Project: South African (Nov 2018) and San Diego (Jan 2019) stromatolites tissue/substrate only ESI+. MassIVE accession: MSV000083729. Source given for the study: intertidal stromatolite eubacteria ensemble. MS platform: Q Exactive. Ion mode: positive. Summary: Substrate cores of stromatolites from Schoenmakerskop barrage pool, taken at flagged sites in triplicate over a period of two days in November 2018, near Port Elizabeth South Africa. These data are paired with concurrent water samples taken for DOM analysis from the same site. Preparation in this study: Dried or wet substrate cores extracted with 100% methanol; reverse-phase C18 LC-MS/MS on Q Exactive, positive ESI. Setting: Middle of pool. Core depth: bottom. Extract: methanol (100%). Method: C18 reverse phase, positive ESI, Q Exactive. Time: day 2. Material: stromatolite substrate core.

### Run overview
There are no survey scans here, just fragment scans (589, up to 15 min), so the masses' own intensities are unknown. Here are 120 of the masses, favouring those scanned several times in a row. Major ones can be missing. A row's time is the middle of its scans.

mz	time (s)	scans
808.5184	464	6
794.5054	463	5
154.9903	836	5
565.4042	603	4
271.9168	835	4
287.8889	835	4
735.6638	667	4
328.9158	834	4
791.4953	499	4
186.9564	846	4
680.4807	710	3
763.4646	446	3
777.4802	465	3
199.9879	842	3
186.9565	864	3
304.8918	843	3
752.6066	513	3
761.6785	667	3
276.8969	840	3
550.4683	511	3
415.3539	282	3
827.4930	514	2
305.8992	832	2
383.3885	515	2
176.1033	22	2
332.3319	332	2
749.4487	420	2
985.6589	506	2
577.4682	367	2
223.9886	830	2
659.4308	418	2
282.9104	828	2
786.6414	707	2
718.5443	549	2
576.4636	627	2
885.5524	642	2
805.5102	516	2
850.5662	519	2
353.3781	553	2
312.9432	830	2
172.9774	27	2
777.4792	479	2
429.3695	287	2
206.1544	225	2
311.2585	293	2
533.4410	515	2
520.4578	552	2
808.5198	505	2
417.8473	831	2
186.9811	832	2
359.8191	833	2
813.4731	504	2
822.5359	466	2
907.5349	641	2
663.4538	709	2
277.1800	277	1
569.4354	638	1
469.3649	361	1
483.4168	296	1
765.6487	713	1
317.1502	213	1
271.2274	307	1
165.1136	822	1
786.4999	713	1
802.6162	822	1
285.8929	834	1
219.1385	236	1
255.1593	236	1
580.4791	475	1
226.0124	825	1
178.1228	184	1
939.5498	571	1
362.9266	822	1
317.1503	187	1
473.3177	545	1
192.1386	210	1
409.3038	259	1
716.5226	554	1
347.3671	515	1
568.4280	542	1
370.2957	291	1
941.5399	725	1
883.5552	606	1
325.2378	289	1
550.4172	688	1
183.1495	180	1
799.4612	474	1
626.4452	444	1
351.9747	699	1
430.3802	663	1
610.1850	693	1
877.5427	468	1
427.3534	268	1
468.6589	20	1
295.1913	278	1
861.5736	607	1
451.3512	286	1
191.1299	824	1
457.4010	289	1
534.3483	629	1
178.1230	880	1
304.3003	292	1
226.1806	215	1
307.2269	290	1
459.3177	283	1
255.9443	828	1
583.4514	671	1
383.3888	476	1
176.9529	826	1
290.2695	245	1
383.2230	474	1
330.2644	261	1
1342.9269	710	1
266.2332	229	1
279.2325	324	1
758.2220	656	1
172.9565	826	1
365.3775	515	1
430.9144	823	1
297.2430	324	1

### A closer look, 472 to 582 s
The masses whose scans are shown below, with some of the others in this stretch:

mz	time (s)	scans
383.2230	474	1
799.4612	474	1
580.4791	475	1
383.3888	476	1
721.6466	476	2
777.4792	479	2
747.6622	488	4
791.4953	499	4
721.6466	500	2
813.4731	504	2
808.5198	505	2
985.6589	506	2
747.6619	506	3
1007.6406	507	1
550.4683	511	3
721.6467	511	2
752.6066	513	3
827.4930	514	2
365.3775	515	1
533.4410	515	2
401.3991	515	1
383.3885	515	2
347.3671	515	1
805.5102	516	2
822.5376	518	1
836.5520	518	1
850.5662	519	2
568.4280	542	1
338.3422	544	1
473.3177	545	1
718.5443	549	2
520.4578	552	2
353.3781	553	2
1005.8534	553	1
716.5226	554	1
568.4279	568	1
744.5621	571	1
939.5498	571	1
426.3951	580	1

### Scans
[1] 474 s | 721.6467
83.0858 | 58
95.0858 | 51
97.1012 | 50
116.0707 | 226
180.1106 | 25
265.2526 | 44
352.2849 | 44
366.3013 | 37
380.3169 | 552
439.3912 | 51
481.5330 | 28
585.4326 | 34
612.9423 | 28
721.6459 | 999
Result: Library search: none. Formula candidates: C44H85N2O5+, score 0.31. By mass alone: 116.0707 C5H10NO2+, 97.1012 C7H13+, 95.0858 C7H11+, 83.0858 C6H11+.

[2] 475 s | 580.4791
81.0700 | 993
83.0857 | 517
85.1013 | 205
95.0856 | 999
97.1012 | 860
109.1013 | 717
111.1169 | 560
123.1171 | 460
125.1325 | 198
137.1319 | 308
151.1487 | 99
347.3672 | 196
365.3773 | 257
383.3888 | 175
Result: C31H66NO8+; most likely C31H62O8 as [M+NH4]+. No structure assigned. Estimated probability 0.95.
Structure candidates for C31H62O8 [M+NH4]+, most likely first:
0.12 CC(O)CCCCCCCCCCCCCCCCCCCCC(O)CCOC1OC(CO)C(O)C(O)C1O (in silico)
0.88 not listed
Assigned peaks:
383.3888 = C25H51O2+
151.1487 = C11H19+
137.1319 = C10H17+
125.1325 = C9H17+
123.1171 = C9H15+
111.1169 = C8H15+
109.1013 = C8H13+
97.1012 = C7H13+
95.0856 = C7H11+
85.1013 = C6H13+
83.0857 = C6H11+
81.0700 = C6H9+

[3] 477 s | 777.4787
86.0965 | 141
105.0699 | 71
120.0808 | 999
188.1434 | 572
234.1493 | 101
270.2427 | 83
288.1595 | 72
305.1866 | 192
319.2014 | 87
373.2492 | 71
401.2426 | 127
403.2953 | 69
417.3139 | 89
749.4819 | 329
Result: C44H65N4O8+; most likely C44H64N4O8 as [M+H]+. No structure assigned. A better scan would help confirm this. Estimated probability 0.71.
Assigned peaks:
749.4819 = C43H65N4O7+ (CO lost)
403.2953 = C24H39N2O3+
401.2426 = C23H33N2O4+
373.2492 = C22H33N2O3+
319.2014 = C18H27N2O3+
305.1866 = C17H25N2O3+
288.1595 = C17H22NO3+
270.2427 = C16H32NO2+
234.1493 = C14H20NO2+
188.1434 = C13H18N+
120.0808 = C8H10N+
105.0699 = C8H9+
86.0965 = C5H12N+

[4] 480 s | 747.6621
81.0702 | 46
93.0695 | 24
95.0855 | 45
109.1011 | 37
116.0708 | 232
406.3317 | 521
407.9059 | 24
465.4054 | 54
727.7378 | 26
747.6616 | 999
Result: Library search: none. Formula candidates: C46H87N2O5+, score 0.37. By mass alone: 116.0708 C5H10NO2+, 109.1011 C8H13+, 95.0855 C7H11+, 81.0702 C6H9+.

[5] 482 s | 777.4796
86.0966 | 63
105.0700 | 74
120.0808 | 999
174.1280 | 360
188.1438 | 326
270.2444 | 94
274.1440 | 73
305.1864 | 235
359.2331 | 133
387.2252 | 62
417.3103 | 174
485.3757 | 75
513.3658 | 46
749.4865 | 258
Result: Best ion formula, uncertain: C44H65N4O8+. Estimated probability 0.60.
Assigned peaks:
749.4865 = C43H65N4O7+ (CO lost)
513.3658 = C26H49N4O6+
417.3103 = C25H41N2O3+
359.2331 = C21H31N2O3+
305.1864 = C17H25N2O3+
274.1440 = C16H20NO3+
188.1438 = C13H18N+
174.1280 = C12H16N+
120.0808 = C8H10N+
105.0700 = C8H9+
86.0966 = C5H12N+

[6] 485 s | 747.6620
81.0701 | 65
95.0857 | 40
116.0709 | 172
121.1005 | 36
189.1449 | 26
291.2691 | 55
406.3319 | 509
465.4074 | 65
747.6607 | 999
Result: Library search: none. Formula candidates: C46H87N2O5+, score 0.48. By mass alone: 121.1005 C9H13+, 116.0709 C5H10NO2+, 95.0857 C7H11+, 81.0701 C6H9+.

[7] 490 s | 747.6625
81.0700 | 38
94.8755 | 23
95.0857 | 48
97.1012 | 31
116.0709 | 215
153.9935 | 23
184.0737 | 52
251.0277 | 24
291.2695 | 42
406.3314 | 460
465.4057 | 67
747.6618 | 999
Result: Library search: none. Formula candidates: C46H87N2O5+, score 0.41. By mass alone: 116.0709 C5H10NO2+, 97.1012 C7H13+, 95.0857 C7H11+, 81.0700 C6H9+.

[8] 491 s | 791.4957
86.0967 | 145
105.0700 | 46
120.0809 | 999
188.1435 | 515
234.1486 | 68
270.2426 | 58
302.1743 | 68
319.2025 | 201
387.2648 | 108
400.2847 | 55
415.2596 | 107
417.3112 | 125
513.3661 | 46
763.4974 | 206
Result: Best ion formula, uncertain: C45H67N4O8+. Estimated probability 0.61.
Assigned peaks:
763.4974 = C44H67N4O7+ (CO lost)
417.3112 = C25H41N2O3+
415.2596 = C24H35N2O4+
400.2847 = C25H38NO3+
387.2648 = C23H35N2O3+
319.2025 = C18H27N2O3+
302.1743 = C18H24NO3+
270.2426 = C16H32NO2+
234.1486 = C14H20NO2+
188.1435 = C13H18N+
120.0809 = C8H10N+
105.0700 = C8H9+
86.0967 = C5H12N+

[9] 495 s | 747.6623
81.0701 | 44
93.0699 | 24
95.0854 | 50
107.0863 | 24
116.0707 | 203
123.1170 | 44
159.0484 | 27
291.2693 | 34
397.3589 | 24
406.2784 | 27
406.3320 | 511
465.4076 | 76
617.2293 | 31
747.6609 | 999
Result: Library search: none. Formula: undetermined. By mass alone: 123.1170 C9H15+, 116.0707 C5H10NO2+, 95.0854 C7H11+, 81.0701 C6H9+.

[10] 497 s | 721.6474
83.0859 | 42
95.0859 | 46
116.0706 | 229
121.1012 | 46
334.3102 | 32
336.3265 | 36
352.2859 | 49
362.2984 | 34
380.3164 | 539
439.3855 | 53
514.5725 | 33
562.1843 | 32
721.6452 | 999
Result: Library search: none. Formula candidates: C44H85N2O5+, score 0.19. By mass alone: 121.1012 C9H13+, 116.0706 C5H10NO2+, 95.0859 C7H11+, 83.0859 C6H11+.

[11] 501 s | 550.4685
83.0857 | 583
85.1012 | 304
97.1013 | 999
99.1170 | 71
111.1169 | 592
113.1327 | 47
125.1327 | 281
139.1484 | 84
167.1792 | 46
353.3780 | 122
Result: C30H64NO7+; most likely C30H60O7 as [M+NH4]+. No structure assigned. Estimated probability 0.84.
Assigned peaks:
353.3780 = C24H49O+
167.1792 = C12H23+
139.1484 = C10H19+
125.1327 = C9H17+
113.1327 = C8H17+
111.1169 = C8H15+
99.1170 = C7H15+
97.1013 = C7H13+
85.1012 = C6H13+
83.0857 = C6H11+

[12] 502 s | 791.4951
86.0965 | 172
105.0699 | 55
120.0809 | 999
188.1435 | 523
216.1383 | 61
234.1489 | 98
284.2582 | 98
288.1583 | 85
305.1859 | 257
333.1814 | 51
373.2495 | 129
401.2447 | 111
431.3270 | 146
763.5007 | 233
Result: Best ion formula, uncertain: C45H67N4O8+. Estimated probability 0.58.
Assigned peaks:
763.5007 = C44H67N4O7+ (CO lost)
431.3270 = C26H43N2O3+
401.2447 = C23H33N2O4+
373.2495 = C22H33N2O3+
333.1814 = C18H25N2O4+
305.1859 = C17H25N2O3+
284.2582 = C17H34NO2+
234.1489 = C14H20NO2+
216.1383 = C14H18NO+
188.1435 = C13H18N+
120.0809 = C8H10N+
105.0699 = C8H9+
86.0965 = C5H12N+

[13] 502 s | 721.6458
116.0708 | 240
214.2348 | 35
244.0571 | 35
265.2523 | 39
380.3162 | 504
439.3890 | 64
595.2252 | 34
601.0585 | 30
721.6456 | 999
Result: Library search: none. Formula candidates: C44H85N2O5+, score 0.33. By mass alone: 116.0708 C5H10NO2+.

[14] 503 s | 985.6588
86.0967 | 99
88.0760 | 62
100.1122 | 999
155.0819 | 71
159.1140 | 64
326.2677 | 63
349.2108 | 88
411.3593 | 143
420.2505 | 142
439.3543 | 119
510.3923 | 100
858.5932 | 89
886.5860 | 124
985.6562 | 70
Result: [M+H]+ of C53H88N6O11; a weak lead is CCCCCCCCCCC1OC(=O)C(CC(C)C)N(C)C(=O)C(C(C)C)NC(=O)C(Cc2ccccc2)NC(=O)C(C(C)CC)OC(=O)C(C(C)OC)NC(=O)C(C)NC(=O)C(CC(C)C)NC1=O or something close to it. Estimated probability 0.51. Likely class: Peptidomimetics.
Structure candidates for C53H88N6O11 [M+H]+, most likely first:
0.19 CCCCCCCCCCC1OC(=O)C(CC(C)C)N(C)C(=O)C(C(C)C)NC(=O)C(Cc2ccccc2)NC(=O)C(C(C)CC)OC(=O)C(C(C)OC)NC(=O)C(C)NC(=O)C(CC(C)C)NC1=O
0.81 not listed
Assigned peaks:
985.6562 = C53H89N6O11+ precursor
886.5860 = C48H80N5O10+ (C5H9NO lost)
858.5932 = C47H80N5O9+
411.3593 = C24H47N2O3+
155.0819 = C7H11N2O2+
100.1122 = C6H14N+
88.0760 = C4H10NO+
86.0967 = C5H12N+

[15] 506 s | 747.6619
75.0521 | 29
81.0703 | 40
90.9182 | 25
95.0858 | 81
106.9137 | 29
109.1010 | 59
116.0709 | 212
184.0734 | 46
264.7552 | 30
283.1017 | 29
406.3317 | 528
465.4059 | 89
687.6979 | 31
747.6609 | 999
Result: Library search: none. Formula candidates: C46H87N2O5+, score 0.51. If C46H87N2O5+: peaks explained: 465.4059 C28H53N2O3+, 406.3317 C25H44NO3+, 116.0709 C5H10NO2+, 109.1010 C8H13+, 95.0858 C7H11+, 81.0703 C6H9+.

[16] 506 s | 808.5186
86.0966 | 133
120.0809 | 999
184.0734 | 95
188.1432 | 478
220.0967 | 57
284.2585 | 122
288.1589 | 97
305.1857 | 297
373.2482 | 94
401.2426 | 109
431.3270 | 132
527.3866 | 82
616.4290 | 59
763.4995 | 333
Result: Best ion formula, uncertain: C45H70N5O8+. Estimated probability 0.70.
Assigned peaks:
763.4995 = C44H67N4O7+ (CH3NO lost)
431.3270 = C26H43N2O3+
401.2426 = C23H33N2O4+
373.2482 = C22H33N2O3+
305.1857 = C17H25N2O3+
288.1589 = C17H22NO3+
284.2585 = C17H34NO2+
220.0967 = C12H14NO3+
188.1432 = C13H18N+
120.0809 = C8H10N+
86.0966 = C5H12N+

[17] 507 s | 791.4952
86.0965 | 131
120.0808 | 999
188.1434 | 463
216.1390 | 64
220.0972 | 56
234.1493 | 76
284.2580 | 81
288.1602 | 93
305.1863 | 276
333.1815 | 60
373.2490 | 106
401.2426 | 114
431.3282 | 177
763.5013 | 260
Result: Best ion formula, uncertain: C45H67N4O8+. Estimated probability 0.58.
Assigned peaks:
763.5013 = C44H67N4O7+ (CO lost)
431.3282 = C26H43N2O3+
401.2426 = C23H33N2O4+
373.2490 = C22H33N2O3+
333.1815 = C18H25N2O4+
305.1863 = C17H25N2O3+
288.1602 = C17H22NO3+
284.2580 = C17H34NO2+
234.1493 = C14H20NO2+
220.0972 = C12H14NO3+
216.1390 = C14H18NO+
188.1434 = C13H18N+
120.0808 = C8H10N+
86.0965 = C5H12N+

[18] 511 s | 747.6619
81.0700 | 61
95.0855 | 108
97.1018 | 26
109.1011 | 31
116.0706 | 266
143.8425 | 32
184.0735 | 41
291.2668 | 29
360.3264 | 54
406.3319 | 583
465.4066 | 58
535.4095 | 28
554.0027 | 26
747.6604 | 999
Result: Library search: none. Formula candidates: C46H87N2O5+, score 0.25. By mass alone: 116.0706 C5H10NO2+, 109.1011 C8H13+, 95.0855 C7H11+, 81.0700 C6H9+.

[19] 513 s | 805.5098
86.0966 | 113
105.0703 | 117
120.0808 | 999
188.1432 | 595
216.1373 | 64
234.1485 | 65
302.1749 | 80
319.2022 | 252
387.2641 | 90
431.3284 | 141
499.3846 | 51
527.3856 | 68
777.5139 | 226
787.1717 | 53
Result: Best ion formula, uncertain: C46H69N4O8+. Estimated probability 0.64.
Assigned peaks:
777.5139 = C45H69N4O7+ (CO lost)
527.3856 = C32H51N2O4+
499.3846 = C26H51N4O5+
431.3284 = C26H43N2O3+
387.2641 = C23H35N2O3+
319.2022 = C18H27N2O3+
302.1749 = C18H24NO3+
234.1485 = C14H20NO2+
188.1432 = C13H18N+
120.0808 = C8H10N+
105.0703 = C8H9+
86.0966 = C5H12N+

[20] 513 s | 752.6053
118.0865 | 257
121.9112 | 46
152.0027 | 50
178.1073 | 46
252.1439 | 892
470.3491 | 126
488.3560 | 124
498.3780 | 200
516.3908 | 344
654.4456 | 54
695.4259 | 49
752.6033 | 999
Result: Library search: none. Formula candidates: C44H82NO8+, score 0.63. The first would be C44H81NO8 as [M+H]+. If C44H82NO8+: fragments: 516.3908 C28H54NO7+, 498.3780 C28H52NO6+, 488.3560 C26H50NO7+, 470.3491 C26H48NO6+, 252.1439 C10H22NO6+, 178.1073 C7H16NO4+, 118.0865 C5H12NO2+.

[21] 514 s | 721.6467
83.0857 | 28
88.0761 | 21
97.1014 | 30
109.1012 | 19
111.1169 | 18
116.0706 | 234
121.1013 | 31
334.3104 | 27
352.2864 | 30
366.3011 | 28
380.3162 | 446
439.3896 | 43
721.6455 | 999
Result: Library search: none. Formula candidates: C44H85N2O5+, score 0.33. By mass alone: 121.1013 C9H13+, 116.0706 C5H10NO2+, 97.1014 C7H13+, 83.0857 C6H11+.

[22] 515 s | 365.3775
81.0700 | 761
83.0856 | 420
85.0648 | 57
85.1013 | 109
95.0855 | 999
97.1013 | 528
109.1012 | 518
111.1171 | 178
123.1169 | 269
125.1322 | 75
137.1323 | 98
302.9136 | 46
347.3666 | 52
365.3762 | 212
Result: Best ion formula, uncertain: C25H49O+. Estimated probability 0.83.
Assigned peaks:
365.3762 = C25H49O+ precursor
347.3666 = C25H47+ (H2O lost)
137.1323 = C10H17+
125.1322 = C9H17+
123.1169 = C9H15+
111.1171 = C8H15+
109.1012 = C8H13+
97.1013 = C7H13+
95.0855 = C7H11+
85.1013 = C6H13+
85.0648 = C5H9O+
83.0856 = C6H11+
81.0700 = C6H9+

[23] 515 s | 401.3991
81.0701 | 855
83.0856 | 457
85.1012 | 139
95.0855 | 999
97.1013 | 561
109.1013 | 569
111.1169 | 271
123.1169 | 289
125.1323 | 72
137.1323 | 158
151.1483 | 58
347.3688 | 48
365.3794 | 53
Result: C25H53O3+; most likely C25H52O3 as [M+H]+. No structure assigned. Estimated probability 0.98. Likely class: Fatty Acyls.
Assigned peaks:
365.3794 = C25H49O+ (2 H2O lost)
347.3688 = C25H47+ (3 H2O lost)
151.1483 = C11H19+
137.1323 = C10H17+
125.1323 = C9H17+
123.1169 = C9H15+
111.1169 = C8H15+
109.1013 = C8H13+
97.1013 = C7H13+
95.0855 = C7H11+
85.1012 = C6H13+
83.0856 = C6H11+
81.0701 = C6H9+

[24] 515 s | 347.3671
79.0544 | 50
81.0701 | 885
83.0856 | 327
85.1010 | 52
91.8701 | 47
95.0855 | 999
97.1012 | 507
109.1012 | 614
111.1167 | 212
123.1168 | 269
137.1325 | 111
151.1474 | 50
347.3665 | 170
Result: Best ion formula, uncertain: C25H47+. Estimated probability 0.72.
Assigned peaks:
347.3665 = C25H47+ precursor
151.1474 = C11H19+
137.1325 = C10H17+
123.1168 = C9H15+
111.1167 = C8H15+
109.1012 = C8H13+
97.1012 = C7H13+
95.0855 = C7H11+
85.1010 = C6H13+
83.0856 = C6H11+
81.0701 = C6H9+
79.0544 = C6H7+

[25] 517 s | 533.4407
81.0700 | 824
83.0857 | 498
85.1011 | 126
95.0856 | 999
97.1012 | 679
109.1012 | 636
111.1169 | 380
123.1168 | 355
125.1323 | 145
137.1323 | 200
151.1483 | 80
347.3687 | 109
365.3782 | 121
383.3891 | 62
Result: This mass peaks at the same time as that of scan 11, and together they fit one molecule, C30H60O7, as [M+NH4]+ there and [M+H]+ here. So this ion is probably C30H61O7+.
Assigned peaks:
383.3891 = C25H51O2+
365.3782 = C25H49O+
151.1483 = C11H19+
137.1323 = C10H17+
125.1323 = C9H17+
123.1168 = C9H15+
111.1169 = C8H15+
109.1012 = C8H13+
97.1012 = C7H13+
95.0856 = C7H11+
85.1011 = C6H13+
83.0857 = C6H11+
81.0700 = C6H9+

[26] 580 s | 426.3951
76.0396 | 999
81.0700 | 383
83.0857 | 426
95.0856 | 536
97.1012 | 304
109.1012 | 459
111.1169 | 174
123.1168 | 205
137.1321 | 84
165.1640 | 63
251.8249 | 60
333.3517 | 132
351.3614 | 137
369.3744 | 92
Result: C26H52NO3+; most likely C26H51NO3 as [M+H]+. No structure assigned. Estimated probability 0.98.
Assigned peaks:
369.3744 = C24H49O2+ (C2H3NO lost)
351.3614 = C24H47O+ (C2H5NO2 lost)
333.3517 = C24H45+ (C2H7NO3 lost)
165.1640 = C12H21+
137.1321 = C10H17+
123.1168 = C9H15+
111.1169 = C8H15+
109.1012 = C8H13+
97.1012 = C7H13+
95.0856 = C7H11+
83.0857 = C6H11+
81.0700 = C6H9+
76.0396 = C2H6NO2+

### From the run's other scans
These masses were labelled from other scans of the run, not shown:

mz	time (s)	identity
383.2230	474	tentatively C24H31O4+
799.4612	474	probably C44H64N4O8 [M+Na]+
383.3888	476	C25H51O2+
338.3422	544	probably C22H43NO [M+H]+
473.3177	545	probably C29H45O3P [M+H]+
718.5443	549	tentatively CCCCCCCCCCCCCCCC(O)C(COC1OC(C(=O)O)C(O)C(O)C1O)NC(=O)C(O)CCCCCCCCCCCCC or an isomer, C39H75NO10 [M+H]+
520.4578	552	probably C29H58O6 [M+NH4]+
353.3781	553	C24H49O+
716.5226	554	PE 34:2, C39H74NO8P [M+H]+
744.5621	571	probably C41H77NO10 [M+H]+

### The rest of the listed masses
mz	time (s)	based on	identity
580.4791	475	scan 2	probably C31H62O8 [M+NH4]+
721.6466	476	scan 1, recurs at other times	not assigned (perhaps background, or a peak's tail)
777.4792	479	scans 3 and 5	probably C44H64N4O8 [M+H]+
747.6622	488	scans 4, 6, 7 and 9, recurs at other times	not assigned (perhaps background, or a peak's tail)
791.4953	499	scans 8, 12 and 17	tentatively C45H67N4O8+
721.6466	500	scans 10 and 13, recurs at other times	not assigned (perhaps background, or a peak's tail)
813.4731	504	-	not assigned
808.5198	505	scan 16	tentatively C45H70N5O8+
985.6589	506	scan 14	tentatively CCCCCCCCCCC1OC(=O)C(CC(C)C)N(C)C(=O)C(C(C)C)NC(=O)C(Cc2ccccc2)NC(=O)C(C(C)CC)OC(=O)C(C(C)OC)NC(=O)C(C)NC(=O)C(CC(C)C)NC1=O or an isomer, C53H88N6O11 [M+H]+
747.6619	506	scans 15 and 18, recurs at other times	not assigned (perhaps background, or a peak's tail)
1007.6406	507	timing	probably [M+Na]+ of the molecule that gives 985.6589 (C53H88N6O11)
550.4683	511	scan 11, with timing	probably [M+NH4]+ of the molecule that gives 533.4410 (C30H60O7)
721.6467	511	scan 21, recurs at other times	not assigned (perhaps background, or a peak's tail)
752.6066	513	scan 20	not assigned
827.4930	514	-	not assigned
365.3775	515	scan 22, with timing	probably [M+H-2H2O]+ of the molecule that gives 401.3991 (C25H52O3)
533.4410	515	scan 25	probably C30H60O7 [M+H]+
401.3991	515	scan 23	probably C25H52O3 [M+H]+
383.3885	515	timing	probably [M+H-H2O]+ of the molecule that gives 401.3991 (C25H52O3)
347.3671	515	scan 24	tentatively C25H47+
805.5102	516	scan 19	tentatively C46H69N4O8+
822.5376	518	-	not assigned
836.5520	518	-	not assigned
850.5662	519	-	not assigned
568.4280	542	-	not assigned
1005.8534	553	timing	probably [2M+H]+ of the molecule that gives 520.4578 (C29H58O6)
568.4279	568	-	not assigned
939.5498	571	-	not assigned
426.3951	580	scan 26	probably C26H51NO3 [M+H]+

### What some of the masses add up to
- At 506 s, 2 masses probably come from one molecule, tentatively CCCCCCCCCCC1OC(=O)C(CC(C)C)N(C)C(=O)C(C(C)C)NC(=O)C(Cc2ccccc2)NC(=O)C(C(C)CC)OC(=O)C(C(C)OC)NC(=O)C(C)NC(=O)C(CC(C)C)NC1=O or an isomer (C53H88N6O11): 985.6589 [M+H]+ and 1007.6406 [M+Na]+.
- At 515 s, 2 masses probably come from one molecule, C30H60O7: 533.4410 [M+H]+ and 550.4683 [M+NH4]+.
- At 515 s, 3 masses probably come from one molecule, C25H52O3: 401.3991 [M+H]+, 383.3885 [M+H-H2O]+ and 365.3775 [M+H-2H2O]+.
- At 552 s, 2 masses probably come from one molecule, C29H58O6: 520.4578 [M+NH4]+ and 1005.8534 [2M+H]+.